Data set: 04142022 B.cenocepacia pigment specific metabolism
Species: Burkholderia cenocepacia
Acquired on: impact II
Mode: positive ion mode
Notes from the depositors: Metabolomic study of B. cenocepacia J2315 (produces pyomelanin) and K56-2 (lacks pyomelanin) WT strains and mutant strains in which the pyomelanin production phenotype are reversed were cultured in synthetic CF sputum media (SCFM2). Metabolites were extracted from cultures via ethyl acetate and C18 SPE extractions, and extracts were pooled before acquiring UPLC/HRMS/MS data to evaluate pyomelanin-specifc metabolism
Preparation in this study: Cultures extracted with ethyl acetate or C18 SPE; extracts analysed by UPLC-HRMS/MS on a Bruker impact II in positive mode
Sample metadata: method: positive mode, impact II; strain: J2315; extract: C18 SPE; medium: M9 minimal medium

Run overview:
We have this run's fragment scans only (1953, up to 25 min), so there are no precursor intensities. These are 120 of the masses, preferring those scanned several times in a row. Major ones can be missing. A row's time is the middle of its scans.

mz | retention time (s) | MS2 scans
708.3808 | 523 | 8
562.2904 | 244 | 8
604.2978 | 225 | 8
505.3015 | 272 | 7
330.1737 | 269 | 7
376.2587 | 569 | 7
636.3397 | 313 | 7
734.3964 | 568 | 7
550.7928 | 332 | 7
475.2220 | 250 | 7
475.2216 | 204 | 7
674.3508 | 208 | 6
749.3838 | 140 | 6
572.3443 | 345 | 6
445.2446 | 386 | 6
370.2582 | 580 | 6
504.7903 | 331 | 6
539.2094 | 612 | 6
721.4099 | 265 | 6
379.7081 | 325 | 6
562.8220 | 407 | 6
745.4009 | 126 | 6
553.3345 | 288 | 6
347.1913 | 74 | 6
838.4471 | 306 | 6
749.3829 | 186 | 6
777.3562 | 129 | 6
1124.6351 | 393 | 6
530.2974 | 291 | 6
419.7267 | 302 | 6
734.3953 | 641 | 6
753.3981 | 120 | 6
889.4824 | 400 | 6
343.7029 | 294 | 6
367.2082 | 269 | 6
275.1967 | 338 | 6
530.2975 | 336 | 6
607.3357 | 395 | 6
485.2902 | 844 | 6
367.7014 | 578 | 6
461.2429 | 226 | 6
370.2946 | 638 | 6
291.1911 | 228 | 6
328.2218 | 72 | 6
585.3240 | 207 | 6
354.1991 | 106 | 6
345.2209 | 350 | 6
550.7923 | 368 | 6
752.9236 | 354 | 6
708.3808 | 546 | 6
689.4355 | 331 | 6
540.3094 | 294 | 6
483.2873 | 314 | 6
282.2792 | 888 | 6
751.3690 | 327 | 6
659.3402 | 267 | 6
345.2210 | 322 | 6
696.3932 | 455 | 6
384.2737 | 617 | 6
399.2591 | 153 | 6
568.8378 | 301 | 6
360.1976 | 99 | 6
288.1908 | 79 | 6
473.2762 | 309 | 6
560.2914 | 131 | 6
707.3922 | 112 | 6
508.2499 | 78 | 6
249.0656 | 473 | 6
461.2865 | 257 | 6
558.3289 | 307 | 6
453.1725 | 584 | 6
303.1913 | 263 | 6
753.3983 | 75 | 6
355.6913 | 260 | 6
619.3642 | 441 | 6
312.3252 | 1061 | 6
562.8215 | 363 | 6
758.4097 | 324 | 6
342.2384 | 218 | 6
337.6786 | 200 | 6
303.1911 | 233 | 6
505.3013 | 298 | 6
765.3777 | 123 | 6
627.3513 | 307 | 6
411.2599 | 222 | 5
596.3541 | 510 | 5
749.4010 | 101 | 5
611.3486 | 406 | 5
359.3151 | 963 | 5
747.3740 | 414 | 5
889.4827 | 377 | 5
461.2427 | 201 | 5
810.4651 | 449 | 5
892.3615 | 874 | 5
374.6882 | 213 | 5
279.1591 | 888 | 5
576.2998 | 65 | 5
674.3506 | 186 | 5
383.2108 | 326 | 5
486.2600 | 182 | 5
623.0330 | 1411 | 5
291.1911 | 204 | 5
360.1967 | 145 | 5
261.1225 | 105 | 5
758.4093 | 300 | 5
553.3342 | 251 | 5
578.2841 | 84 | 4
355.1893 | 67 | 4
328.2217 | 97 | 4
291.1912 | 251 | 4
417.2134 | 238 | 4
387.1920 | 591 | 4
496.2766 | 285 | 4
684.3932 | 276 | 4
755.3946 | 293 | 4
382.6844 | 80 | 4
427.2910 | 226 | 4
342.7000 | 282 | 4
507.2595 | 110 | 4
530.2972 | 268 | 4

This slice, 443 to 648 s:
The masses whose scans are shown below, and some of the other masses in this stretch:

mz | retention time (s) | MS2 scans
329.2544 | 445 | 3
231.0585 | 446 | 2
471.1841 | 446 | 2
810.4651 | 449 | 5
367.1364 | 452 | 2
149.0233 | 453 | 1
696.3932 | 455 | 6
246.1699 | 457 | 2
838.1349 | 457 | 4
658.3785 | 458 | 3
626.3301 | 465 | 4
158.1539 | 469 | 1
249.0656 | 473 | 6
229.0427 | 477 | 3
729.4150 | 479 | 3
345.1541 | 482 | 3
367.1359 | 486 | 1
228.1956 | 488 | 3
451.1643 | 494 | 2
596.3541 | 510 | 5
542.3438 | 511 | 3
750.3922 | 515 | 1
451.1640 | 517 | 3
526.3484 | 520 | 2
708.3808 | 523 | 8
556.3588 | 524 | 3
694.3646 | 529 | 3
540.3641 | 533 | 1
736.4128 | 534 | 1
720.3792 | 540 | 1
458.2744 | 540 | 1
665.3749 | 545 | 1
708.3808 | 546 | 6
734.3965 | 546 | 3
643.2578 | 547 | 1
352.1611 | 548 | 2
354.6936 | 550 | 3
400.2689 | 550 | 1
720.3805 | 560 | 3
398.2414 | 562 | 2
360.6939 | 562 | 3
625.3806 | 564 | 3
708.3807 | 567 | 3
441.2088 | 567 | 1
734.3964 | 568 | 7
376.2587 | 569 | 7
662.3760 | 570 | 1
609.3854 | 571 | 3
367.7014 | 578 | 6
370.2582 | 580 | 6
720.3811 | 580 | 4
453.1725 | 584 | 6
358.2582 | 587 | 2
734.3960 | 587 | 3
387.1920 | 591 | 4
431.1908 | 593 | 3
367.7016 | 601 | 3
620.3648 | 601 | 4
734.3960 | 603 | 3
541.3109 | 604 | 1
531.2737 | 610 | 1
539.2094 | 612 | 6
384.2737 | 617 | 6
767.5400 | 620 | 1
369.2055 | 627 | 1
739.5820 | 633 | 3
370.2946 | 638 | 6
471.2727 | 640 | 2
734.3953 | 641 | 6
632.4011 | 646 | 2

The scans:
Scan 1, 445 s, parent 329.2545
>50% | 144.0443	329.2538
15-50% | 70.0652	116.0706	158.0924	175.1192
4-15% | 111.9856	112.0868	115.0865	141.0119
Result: Tentatively C10:0 N-Acyl Arginine, CCCCCCCCCC(=O)NC(CCCNC(=N)N)C(=O)O or a related isomer (C16H32N4O3, [M+H]+). The candidate was generated in silico. Likely class: Carboxylic acids and derivatives.
Fragment ions: 70.0652 C4H8N+ | 112.0868 C5H10N3+ | 115.0865 C5H11N2O+ | 116.0706 C5H10NO2+ | 144.0443 C9H6NO+ | 158.0924 C6H12N3O2+ | 175.1192 C6H15N4O2+ | 329.2538 precursor

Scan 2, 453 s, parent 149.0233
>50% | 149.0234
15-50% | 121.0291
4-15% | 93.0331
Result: Ion formula C8H5O3+; adduct and structure open.
Fragment ions: 93.0331 C6H5O+ | 121.0291 C7H5O2+ | 149.0234 precursor

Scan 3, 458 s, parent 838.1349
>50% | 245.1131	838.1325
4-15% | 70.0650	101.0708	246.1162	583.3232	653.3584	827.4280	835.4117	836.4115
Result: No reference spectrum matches. No formula scored well. Low-mass fragments fit 101.0708 C4H9N2O+, 70.0650 C4H8N+.

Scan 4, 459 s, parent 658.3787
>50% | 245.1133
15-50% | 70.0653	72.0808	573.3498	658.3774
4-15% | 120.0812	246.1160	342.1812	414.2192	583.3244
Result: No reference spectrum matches. No formula scored well. Low-mass fragments fit 120.0812 C8H10N+, 72.0808 C4H10N+, 70.0653 C4H8N+.

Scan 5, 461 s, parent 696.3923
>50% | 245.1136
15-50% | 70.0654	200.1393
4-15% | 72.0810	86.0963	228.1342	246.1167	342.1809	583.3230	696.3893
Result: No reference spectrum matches. No formula scored well. Low-mass fragments fit 86.0963 C5H12N+, 72.0810 C4H10N+, 70.0654 C4H8N+.

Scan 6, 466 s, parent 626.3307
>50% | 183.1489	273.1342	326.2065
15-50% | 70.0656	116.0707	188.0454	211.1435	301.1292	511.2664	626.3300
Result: Ion C31H44N7O7+, likely [M+H]+ of C31H43N7O7; structure open.
Fragment ions: 70.0656 C4H8N+ | 116.0707 C5H10NO2+ | 183.1489 C10H19N2O+ | 188.0454 C9H6N3O2+ | 211.1435 C11H19N2O2+ | 326.2065 C16H28N3O4+ | 511.2664 C26H35N6O5+ | 626.3300 precursor

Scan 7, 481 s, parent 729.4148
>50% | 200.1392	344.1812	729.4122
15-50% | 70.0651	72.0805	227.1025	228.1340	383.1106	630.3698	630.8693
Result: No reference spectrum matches. No formula scored well. Low-mass fragments fit 72.0805 C4H10N+, 70.0651 C4H8N+.

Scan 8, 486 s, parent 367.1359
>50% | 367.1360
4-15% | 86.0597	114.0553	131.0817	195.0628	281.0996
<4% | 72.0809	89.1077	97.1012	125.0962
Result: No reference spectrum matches. Candidate ion formulas, none certain: C14H19N6O6+, score 0.50; C14H27N2O5S2+, score 0.37. Low-mass fragments fit 131.0817 C5H11N2O2+, 125.0962 C8H13O+, 114.0553 C5H8NO2+, 97.1012 C7H13+, 89.1077 C4H13N2+, 86.0597 C4H8NO+, 72.0809 C4H10N+.

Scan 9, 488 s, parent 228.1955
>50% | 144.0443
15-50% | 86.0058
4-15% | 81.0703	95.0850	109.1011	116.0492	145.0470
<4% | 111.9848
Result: Tentative composition C13H26NO2+. The call may need more than this one scan. Some main peaks are unassigned, so the spectrum may be mixed.

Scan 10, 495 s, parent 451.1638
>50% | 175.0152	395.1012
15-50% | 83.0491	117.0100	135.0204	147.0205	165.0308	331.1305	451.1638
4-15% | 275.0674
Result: Tentative composition C19H33O8P2+.
Fragment ions: 83.0491 C5H7O+ | 135.0204 C4H8O3P+ | 147.0205 C5H8O3P+ | 165.0308 C5H10O4P+ | 175.0152 C6H8O4P+ | 395.1012 C15H25O8P2+ | 451.1638 precursor

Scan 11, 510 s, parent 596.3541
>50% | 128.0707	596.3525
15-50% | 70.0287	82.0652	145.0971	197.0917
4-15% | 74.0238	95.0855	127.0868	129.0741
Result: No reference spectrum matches. Candidate ion formulas, none certain: C30H50N3O9+, score 0.58. If right, neutral C30H49N3O9, [M+H]+. If C30H50N3O9+: assigned product ions: 197.0917 C9H13N2O3+, 145.0971 C6H13N2O2+, 128.0707 C6H10NO2+, 127.0868 C6H11N2O+, 95.0855 C7H11+, 82.0652 C5H8N+, 74.0238 C2H4NO2+, 70.0287 C3H4NO+.

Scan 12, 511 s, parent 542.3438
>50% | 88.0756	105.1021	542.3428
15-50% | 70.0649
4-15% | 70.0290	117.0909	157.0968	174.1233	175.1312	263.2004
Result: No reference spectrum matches. Candidate ion formulas, none certain: C27H48N3O8+, score 0.30. Low-mass fragments fit 174.1233 C7H16N3O2+, 117.0909 C6H13O2+, 105.1021 C4H13N2O+, 88.0756 C4H10NO+, 70.0649 C4H8N+, 70.0290 C3H4NO+.

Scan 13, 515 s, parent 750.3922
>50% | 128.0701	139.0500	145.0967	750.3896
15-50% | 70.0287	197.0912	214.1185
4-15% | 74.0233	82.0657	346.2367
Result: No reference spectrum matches. No formula scored well. Low-mass fragments fit 145.0967 C6H13N2O2+, 139.0500 C6H7N2O2+, 82.0657 C5H8N+, 74.0233 C2H4NO2+, 70.0287 C3H4NO+.

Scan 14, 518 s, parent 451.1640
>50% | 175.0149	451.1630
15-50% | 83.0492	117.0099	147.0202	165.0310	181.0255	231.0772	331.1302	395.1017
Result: Tentative composition C19H33O8P2+.
Fragment ions: 83.0492 C5H7O+ | 147.0202 C5H8O3P+ | 165.0310 C5H10O4P+ | 175.0149 C6H8O4P+ | 181.0255 C5H10O5P+ | 231.0772 C10H16O4P+ | 395.1017 C15H25O8P2+ | 451.1630 precursor

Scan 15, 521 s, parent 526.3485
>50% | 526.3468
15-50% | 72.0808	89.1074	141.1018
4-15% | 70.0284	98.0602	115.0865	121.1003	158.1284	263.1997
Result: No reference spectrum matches. Candidate ion formulas, none certain: C27H48N3O7+, score 0.53. If right, neutral C27H47N3O7, [M+H]+. If C27H48N3O7+: assigned product ions: 263.1997 C17H27O2+, 158.1284 C7H16N3O+, 141.1018 C7H13N2O+, 121.1003 C9H13+, 115.0865 C5H11N2O+, 98.0602 C5H8NO+, 89.1074 C4H13N2+, 72.0808 C4H10N+, 70.0284 C3H4NO+.

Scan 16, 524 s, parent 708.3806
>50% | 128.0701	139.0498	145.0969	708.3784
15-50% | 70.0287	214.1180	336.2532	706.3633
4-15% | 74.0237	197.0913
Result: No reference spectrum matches. No formula scored well. Low-mass fragments fit 145.0969 C6H13N2O2+, 139.0498 C6H7N2O2+, 74.0237 C2H4NO2+, 70.0287 C3H4NO+.

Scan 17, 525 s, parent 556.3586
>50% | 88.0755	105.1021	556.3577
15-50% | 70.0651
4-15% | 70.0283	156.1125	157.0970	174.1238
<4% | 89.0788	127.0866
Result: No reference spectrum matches. Candidate ion formulas, none certain: C28H50N3O8+, score 0.35. Low-mass fragments fit 156.1125 C7H14N3O+, 105.1021 C4H13N2O+, 88.0755 C4H10NO+, 70.0651 C4H8N+, 70.0283 C3H4NO+.

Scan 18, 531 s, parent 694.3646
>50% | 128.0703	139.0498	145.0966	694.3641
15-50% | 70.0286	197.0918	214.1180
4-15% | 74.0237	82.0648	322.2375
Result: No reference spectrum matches. No formula scored well. Low-mass fragments fit 145.0966 C6H13N2O2+, 139.0498 C6H7N2O2+, 82.0648 C5H8N+, 74.0237 C2H4NO2+, 70.0286 C3H4NO+.

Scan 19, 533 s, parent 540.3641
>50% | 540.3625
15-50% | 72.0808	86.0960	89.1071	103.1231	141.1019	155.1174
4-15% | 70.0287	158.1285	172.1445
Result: Tentative composition C28H50N3O7+.
Fragment ions: 70.0287 C3H4NO+ | 72.0808 C4H10N+ | 86.0960 C5H12N+ | 89.1071 C4H13N2+ | 103.1231 C5H15N2+ | 141.1019 C7H13N2O+ | 155.1174 C8H15N2O+ | 158.1285 C7H16N3O+ | 172.1445 C8H18N3O+ | 540.3625 precursor

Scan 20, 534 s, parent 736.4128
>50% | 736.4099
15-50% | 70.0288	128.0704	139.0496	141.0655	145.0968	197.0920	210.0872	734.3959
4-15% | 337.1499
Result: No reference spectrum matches. No formula scored well. Low-mass fragments fit 145.0968 C6H13N2O2+, 141.0655 C6H9N2O2+, 139.0496 C6H7N2O2+, 70.0288 C3H4NO+.

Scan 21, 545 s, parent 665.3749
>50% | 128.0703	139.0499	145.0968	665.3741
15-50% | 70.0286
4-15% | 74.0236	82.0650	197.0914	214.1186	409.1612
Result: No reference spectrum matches. No formula scored well. Low-mass fragments fit 145.0968 C6H13N2O2+, 139.0499 C6H7N2O2+, 82.0650 C5H8N+, 74.0236 C2H4NO2+, 70.0286 C3H4NO+.

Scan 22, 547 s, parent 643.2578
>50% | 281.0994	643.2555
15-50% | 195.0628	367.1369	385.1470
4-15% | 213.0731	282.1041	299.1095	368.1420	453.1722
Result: Likely CC(O)CC(=O)OC(C)CC(=O)OC(C)CC(=O)OC(C)CC(=O)OC(C)CC(=O)OC(C)CC(=O)OC(C)CC(=O)O (C28H44O15, [M+Na]+).
Ranked candidates for C28H44O15 [M+Na]+: 0.80 CC(O)CC(=O)OC(C)CC(=O)OC(C)CC(=O)OC(C)CC(=O)OC(C)CC(=O)OC(C)CC(=O)OC(C)CC(=O)O | 0.20 other
Fragment ions: 195.0628 C8H12NaO4+ | 213.0731 C8H14NaO5+ | 281.0994 C12H18NaO6+ | 299.1095 C12H20NaO7+ | 367.1369 C16H24NaO8+ | 385.1470 C16H26NaO9+ | 453.1722 C20H30NaO10+ | 643.2555 precursor

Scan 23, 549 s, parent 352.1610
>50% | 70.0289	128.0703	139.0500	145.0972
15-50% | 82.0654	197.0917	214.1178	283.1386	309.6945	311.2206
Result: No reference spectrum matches. Candidate ion formulas, none certain: C15H22N5O5+, score 0.36. Low-mass fragments fit 145.0972 C6H13N2O2+, 139.0500 C6H7N2O2+, 82.0654 C5H8N+, 70.0289 C3H4NO+.

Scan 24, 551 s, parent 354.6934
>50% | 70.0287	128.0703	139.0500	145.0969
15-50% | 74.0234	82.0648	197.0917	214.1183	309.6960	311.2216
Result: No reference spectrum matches. No formula scored well. Low-mass fragments fit 145.0969 C6H13N2O2+, 139.0500 C6H7N2O2+, 82.0648 C5H8N+, 74.0234 C2H4NO2+, 70.0287 C3H4NO+.

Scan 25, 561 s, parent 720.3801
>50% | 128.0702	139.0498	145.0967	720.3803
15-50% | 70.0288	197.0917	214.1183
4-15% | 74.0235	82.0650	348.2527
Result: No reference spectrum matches. No formula scored well. Low-mass fragments fit 145.0967 C6H13N2O2+, 139.0498 C6H7N2O2+, 82.0650 C5H8N+, 74.0235 C2H4NO2+, 70.0288 C3H4NO+.

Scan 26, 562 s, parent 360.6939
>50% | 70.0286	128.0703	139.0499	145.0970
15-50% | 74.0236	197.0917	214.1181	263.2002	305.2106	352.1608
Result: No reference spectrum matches. No formula scored well. Low-mass fragments fit 145.0970 C6H13N2O2+, 139.0499 C6H7N2O2+, 74.0236 C2H4NO2+, 70.0286 C3H4NO+.

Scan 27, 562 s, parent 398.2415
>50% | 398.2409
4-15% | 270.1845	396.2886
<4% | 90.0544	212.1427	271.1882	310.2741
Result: Ion formula C21H33N3NaO3+; adduct and structure open. This ion alone may not settle the call.

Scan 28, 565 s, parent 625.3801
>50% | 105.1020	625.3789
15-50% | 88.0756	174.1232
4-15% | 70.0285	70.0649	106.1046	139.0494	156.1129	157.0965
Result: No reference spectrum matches. Candidate ion formulas, none certain: C31H53N4O9+, score 0.10. Low-mass fragments fit 174.1232 C7H16N3O2+, 156.1129 C7H14N3O+, 105.1020 C4H13N2O+, 88.0756 C4H10NO+, 70.0649 C4H8N+, 70.0285 C3H4NO+.

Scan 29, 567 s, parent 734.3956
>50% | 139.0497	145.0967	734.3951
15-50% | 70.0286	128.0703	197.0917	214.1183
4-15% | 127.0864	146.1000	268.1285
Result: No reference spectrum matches. No formula scored well. Low-mass fragments fit 145.0967 C6H13N2O2+, 139.0497 C6H7N2O2+, 70.0286 C3H4NO+.

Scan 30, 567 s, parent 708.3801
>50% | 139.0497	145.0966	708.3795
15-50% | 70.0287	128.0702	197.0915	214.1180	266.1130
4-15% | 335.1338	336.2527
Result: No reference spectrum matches. No formula scored well. Low-mass fragments fit 145.0966 C6H13N2O2+, 139.0497 C6H7N2O2+, 70.0287 C3H4NO+.

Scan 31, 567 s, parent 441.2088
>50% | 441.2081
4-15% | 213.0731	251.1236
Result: Ion C20H34NaO9+, likely [M+Na]+ of C20H34O9; structure open.
Fragment ions: 213.0731 C8H14NaO5+ | 441.2081 precursor

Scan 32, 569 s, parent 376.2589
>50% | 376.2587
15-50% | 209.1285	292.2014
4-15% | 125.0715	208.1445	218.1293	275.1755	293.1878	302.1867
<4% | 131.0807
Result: [M+H]+ of C21H33N3O3; best candidate, uncertain: CC(C)(C)C(=O)Nc1cc(NC(=O)C(C)(C)C)cc(NC(=O)C(C)(C)C)c1.
Ranked candidates for C21H33N3O3 [M+H]+: 0.69 CC(C)(C)C(=O)Nc1cc(NC(=O)C(C)(C)C)cc(NC(=O)C(C)(C)C)c1 | 0.31 other
Fragment ions: 125.0715 C6H9N2O+ | 131.0807 C5H11N2O2+ | 208.1445 C11H18N3O+ | 209.1285 C11H17N2O2+ | 218.1293 C12H16N3O+ | 275.1755 C16H23N2O2+ | 292.2014 C16H26N3O2+ | 293.1878 C19H23N3+• | 302.1867 C17H24N3O2+ | 376.2587 precursor

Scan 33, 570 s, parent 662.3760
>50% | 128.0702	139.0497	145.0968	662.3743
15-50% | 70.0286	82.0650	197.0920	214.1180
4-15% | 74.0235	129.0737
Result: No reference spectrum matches. No formula scored well. Low-mass fragments fit 145.0968 C6H13N2O2+, 139.0497 C6H7N2O2+, 82.0650 C5H8N+, 74.0235 C2H4NO2+, 70.0286 C3H4NO+.

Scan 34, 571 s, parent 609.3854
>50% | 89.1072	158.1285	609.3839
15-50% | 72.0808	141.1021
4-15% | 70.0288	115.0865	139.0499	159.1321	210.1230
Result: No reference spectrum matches. Candidate ion formulas, none certain: C31H53N4O8+, score 0.20. Low-mass fragments fit 158.1285 C7H16N3O+, 139.0499 C6H7N2O2+, 115.0865 C5H11N2O+, 89.1072 C4H13N2+, 72.0808 C4H10N+, 70.0288 C3H4NO+.

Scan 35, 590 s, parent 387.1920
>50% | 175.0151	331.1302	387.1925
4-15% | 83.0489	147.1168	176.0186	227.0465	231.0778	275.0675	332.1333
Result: Tentative composition C21H27N2O5+. This scan alone may not settle the call.

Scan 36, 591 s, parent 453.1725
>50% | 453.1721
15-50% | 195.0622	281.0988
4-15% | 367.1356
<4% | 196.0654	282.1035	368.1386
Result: [M+Na]+ of C20H30O10; best candidate, uncertain: CC1CC(=O)OC(C)CC(=O)OC(C)CC(=O)OC(C)CC(=O)OC(C)CC(=O)O1.
Ranked candidates for C20H30O10 [M+Na]+: 0.51 CC1CC(=O)OC(C)CC(=O)OC(C)CC(=O)OC(C)CC(=O)OC(C)CC(=O)O1 | 0.04 CCC1OC(=O)C(CC)OC(=O)C(CC)OC(=O)C(CC)OC(=O)C(CC)OC1=O | 0.45 other
Fragment ions: 195.0622 C8H12NaO4+ | 281.0988 C12H18NaO6+ | 367.1356 C16H24NaO8+ | 453.1721 precursor

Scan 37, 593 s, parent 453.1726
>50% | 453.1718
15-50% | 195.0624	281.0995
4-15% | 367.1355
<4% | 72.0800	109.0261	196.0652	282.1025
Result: [M+Na]+ of C20H30O10; best candidate, uncertain: CC1CC(=O)OC(C)CC(=O)OC(C)CC(=O)OC(C)CC(=O)OC(C)CC(=O)O1. Likely class: Carboxylic acids and derivatives.
Ranked candidates for C20H30O10 [M+Na]+: 0.51 CC1CC(=O)OC(C)CC(=O)OC(C)CC(=O)OC(C)CC(=O)OC(C)CC(=O)O1 | 0.04 CCC1OC(=O)C(CC)OC(=O)C(CC)OC(=O)C(CC)OC(=O)C(CC)OC1=O | 0.45 other
Fragment ions: 195.0624 C8H12NaO4+ | 281.0995 C12H18NaO6+ | 367.1355 C16H24NaO8+ | 453.1718 precursor

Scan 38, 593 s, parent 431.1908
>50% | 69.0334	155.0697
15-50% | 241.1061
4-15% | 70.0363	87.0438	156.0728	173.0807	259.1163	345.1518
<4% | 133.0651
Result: [M+H]+ of C20H30O10; best candidate, uncertain: CC1CC(=O)OC(C)CC(=O)OC(C)CC(=O)OC(C)CC(=O)OC(C)CC(=O)O1.
Ranked candidates for C20H30O10 [M+H]+: 0.56 CC1CC(=O)OC(C)CC(=O)OC(C)CC(=O)OC(C)CC(=O)OC(C)CC(=O)O1 | 0.44 other
Fragment ions: 69.0334 C4H5O+ | 87.0438 C4H7O2+ | 155.0697 C8H11O3+ | 173.0807 C8H13O4+ | 241.1061 C12H17O5+

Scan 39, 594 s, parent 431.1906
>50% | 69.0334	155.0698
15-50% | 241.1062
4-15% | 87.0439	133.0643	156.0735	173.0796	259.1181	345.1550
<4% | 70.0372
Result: [M+H]+ of C20H30O10; best candidate, uncertain: CC1CC(=O)OC(C)CC(=O)OC(C)CC(=O)OC(C)CC(=O)OC(C)CC(=O)O1.
Ranked candidates for C20H30O10 [M+H]+: 0.56 CC1CC(=O)OC(C)CC(=O)OC(C)CC(=O)OC(C)CC(=O)OC(C)CC(=O)O1 | 0.44 other
Fragment ions: 69.0334 C4H5O+ | 87.0439 C4H7O2+ | 133.0643 C9H9O+ | 155.0698 C8H11O3+ | 241.1062 C12H17O5+ | 259.1181 C12H19O6+ | 345.1550 C16H25O8+

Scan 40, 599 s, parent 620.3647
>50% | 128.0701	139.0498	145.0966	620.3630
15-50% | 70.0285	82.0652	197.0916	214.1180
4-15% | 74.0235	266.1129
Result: Tentative composition C31H50N5O8+. The call may need more than this one scan.
Fragment ions: 70.0285 C3H4NO+ | 74.0235 C2H4NO2+ | 82.0652 C5H8N+ | 128.0701 C6H10NO2+ | 139.0498 C6H7N2O2+ | 145.0966 C6H13N2O2+ | 197.0916 C9H13N2O3+ | 214.1180 C9H16N3O3+ | 266.1129 C12H16N3O4+ | 620.3630 precursor

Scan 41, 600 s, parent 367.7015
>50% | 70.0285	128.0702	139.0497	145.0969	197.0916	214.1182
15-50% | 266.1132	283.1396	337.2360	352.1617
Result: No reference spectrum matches. No formula scored well. Low-mass fragments fit 145.0969 C6H13N2O2+, 139.0497 C6H7N2O2+, 70.0285 C3H4NO+.

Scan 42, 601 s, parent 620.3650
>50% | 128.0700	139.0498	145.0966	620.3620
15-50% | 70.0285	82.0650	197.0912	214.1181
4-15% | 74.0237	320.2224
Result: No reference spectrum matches. No formula scored well. Low-mass fragments fit 145.0966 C6H13N2O2+, 139.0498 C6H7N2O2+, 82.0650 C5H8N+, 74.0237 C2H4NO2+, 70.0285 C3H4NO+.

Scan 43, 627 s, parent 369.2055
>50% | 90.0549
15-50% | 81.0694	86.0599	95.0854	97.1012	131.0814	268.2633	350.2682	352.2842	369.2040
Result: Tentative composition C23H29O4+. Some main peaks are unassigned, so the spectrum may be mixed.

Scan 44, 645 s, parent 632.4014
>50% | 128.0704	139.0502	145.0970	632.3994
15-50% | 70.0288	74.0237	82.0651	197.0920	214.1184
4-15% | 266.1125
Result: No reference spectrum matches. Candidate ion formulas, none certain: C33H54N5O7+, score 0.18. Low-mass fragments fit 145.0970 C6H13N2O2+, 139.0502 C6H7N2O2+, 82.0651 C5H8N+, 74.0237 C2H4NO2+, 70.0288 C3H4NO+.

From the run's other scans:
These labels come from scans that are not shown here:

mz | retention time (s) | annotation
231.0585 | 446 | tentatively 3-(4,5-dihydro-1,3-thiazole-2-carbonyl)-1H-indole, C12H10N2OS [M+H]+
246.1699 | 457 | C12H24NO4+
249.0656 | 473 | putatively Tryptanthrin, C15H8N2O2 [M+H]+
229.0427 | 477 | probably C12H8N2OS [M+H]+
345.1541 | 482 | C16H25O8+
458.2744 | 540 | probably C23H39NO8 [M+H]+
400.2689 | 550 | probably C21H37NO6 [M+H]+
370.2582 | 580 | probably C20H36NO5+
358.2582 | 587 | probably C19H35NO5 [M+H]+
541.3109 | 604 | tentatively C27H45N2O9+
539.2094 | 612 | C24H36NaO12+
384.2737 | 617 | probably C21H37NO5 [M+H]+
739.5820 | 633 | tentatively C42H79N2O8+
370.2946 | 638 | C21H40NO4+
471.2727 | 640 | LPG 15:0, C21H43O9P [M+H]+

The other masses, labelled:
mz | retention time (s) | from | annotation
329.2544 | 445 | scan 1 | tentatively C10:0 N-Acyl Arginine or an isomer, C16H32N4O3 [M+H]+
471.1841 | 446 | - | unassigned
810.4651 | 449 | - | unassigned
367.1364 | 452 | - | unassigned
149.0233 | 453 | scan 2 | C8H5O3+
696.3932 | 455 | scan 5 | unassigned
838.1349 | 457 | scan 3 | unassigned
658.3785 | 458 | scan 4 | unassigned
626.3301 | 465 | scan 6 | probably C31H43N7O7 [M+H]+
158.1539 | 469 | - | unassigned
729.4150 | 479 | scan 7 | unassigned
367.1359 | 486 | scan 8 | unassigned
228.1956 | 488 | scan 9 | tentatively C13H26NO2+ (the spectrum may be mixed)
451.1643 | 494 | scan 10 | tentatively C19H33O8P2+
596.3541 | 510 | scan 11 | unassigned
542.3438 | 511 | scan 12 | unassigned
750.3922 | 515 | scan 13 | unassigned
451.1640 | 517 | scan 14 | tentatively C19H33O8P2+
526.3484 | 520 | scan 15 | unassigned
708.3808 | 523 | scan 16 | unassigned
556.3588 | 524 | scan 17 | unassigned
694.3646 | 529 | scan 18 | unassigned
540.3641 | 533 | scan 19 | tentatively C28H50N3O7+
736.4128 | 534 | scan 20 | unassigned
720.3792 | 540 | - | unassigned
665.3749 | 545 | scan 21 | unassigned
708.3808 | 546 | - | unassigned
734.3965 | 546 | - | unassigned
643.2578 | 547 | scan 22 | likely CC(O)CC(=O)OC(C)CC(=O)OC(C)CC(=O)OC(C)CC(=O)OC(C)CC(=O)OC(C)CC(=O)OC(C)CC(=O)O, C28H44O15 [M+Na]+, usually a lab contaminant
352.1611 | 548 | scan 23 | unassigned
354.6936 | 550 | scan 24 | unassigned
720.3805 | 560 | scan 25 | unassigned
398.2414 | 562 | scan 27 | probably C21H33N3NaO3+
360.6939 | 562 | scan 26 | unassigned
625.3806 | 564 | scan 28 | unassigned
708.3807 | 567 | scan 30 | unassigned
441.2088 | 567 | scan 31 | probably C20H34O9 [M+Na]+
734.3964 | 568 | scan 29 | unassigned
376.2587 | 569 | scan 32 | tentatively CC(C)(C)C(=O)Nc1cc(NC(=O)C(C)(C)C)cc(NC(=O)C(C)(C)C)c1, C21H33N3O3 [M+H]+, usually a lab contaminant
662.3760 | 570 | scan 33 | unassigned
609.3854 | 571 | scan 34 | unassigned
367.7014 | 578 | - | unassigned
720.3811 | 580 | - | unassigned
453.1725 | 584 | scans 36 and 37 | tentatively CC1CC(=O)OC(C)CC(=O)OC(C)CC(=O)OC(C)CC(=O)OC(C)CC(=O)O1, C20H30O10 [M+Na]+, usually a lab contaminant
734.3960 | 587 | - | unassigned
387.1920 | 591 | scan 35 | tentatively C21H27N2O5+
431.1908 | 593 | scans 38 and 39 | tentatively CC1CC(=O)OC(C)CC(=O)OC(C)CC(=O)OC(C)CC(=O)OC(C)CC(=O)O1, C20H30O10 [M+H]+, usually a lab contaminant
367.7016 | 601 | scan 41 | unassigned
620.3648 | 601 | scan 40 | tentatively C31H50N5O8+
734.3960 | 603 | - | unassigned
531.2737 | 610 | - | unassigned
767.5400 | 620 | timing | probably [2M+H]+ of the molecule that gives 384.2737 (C21H37NO5)
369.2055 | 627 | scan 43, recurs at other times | tentatively C23H29O4+ (the spectrum may be mixed) (perhaps background, or a peak's tail)
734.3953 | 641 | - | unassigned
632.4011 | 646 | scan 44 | unassigned

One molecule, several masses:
- At 617 s, 2 masses probably come from one molecule, C21H37NO5: 384.2737 [M+H]+ and 767.5400 [2M+H]+.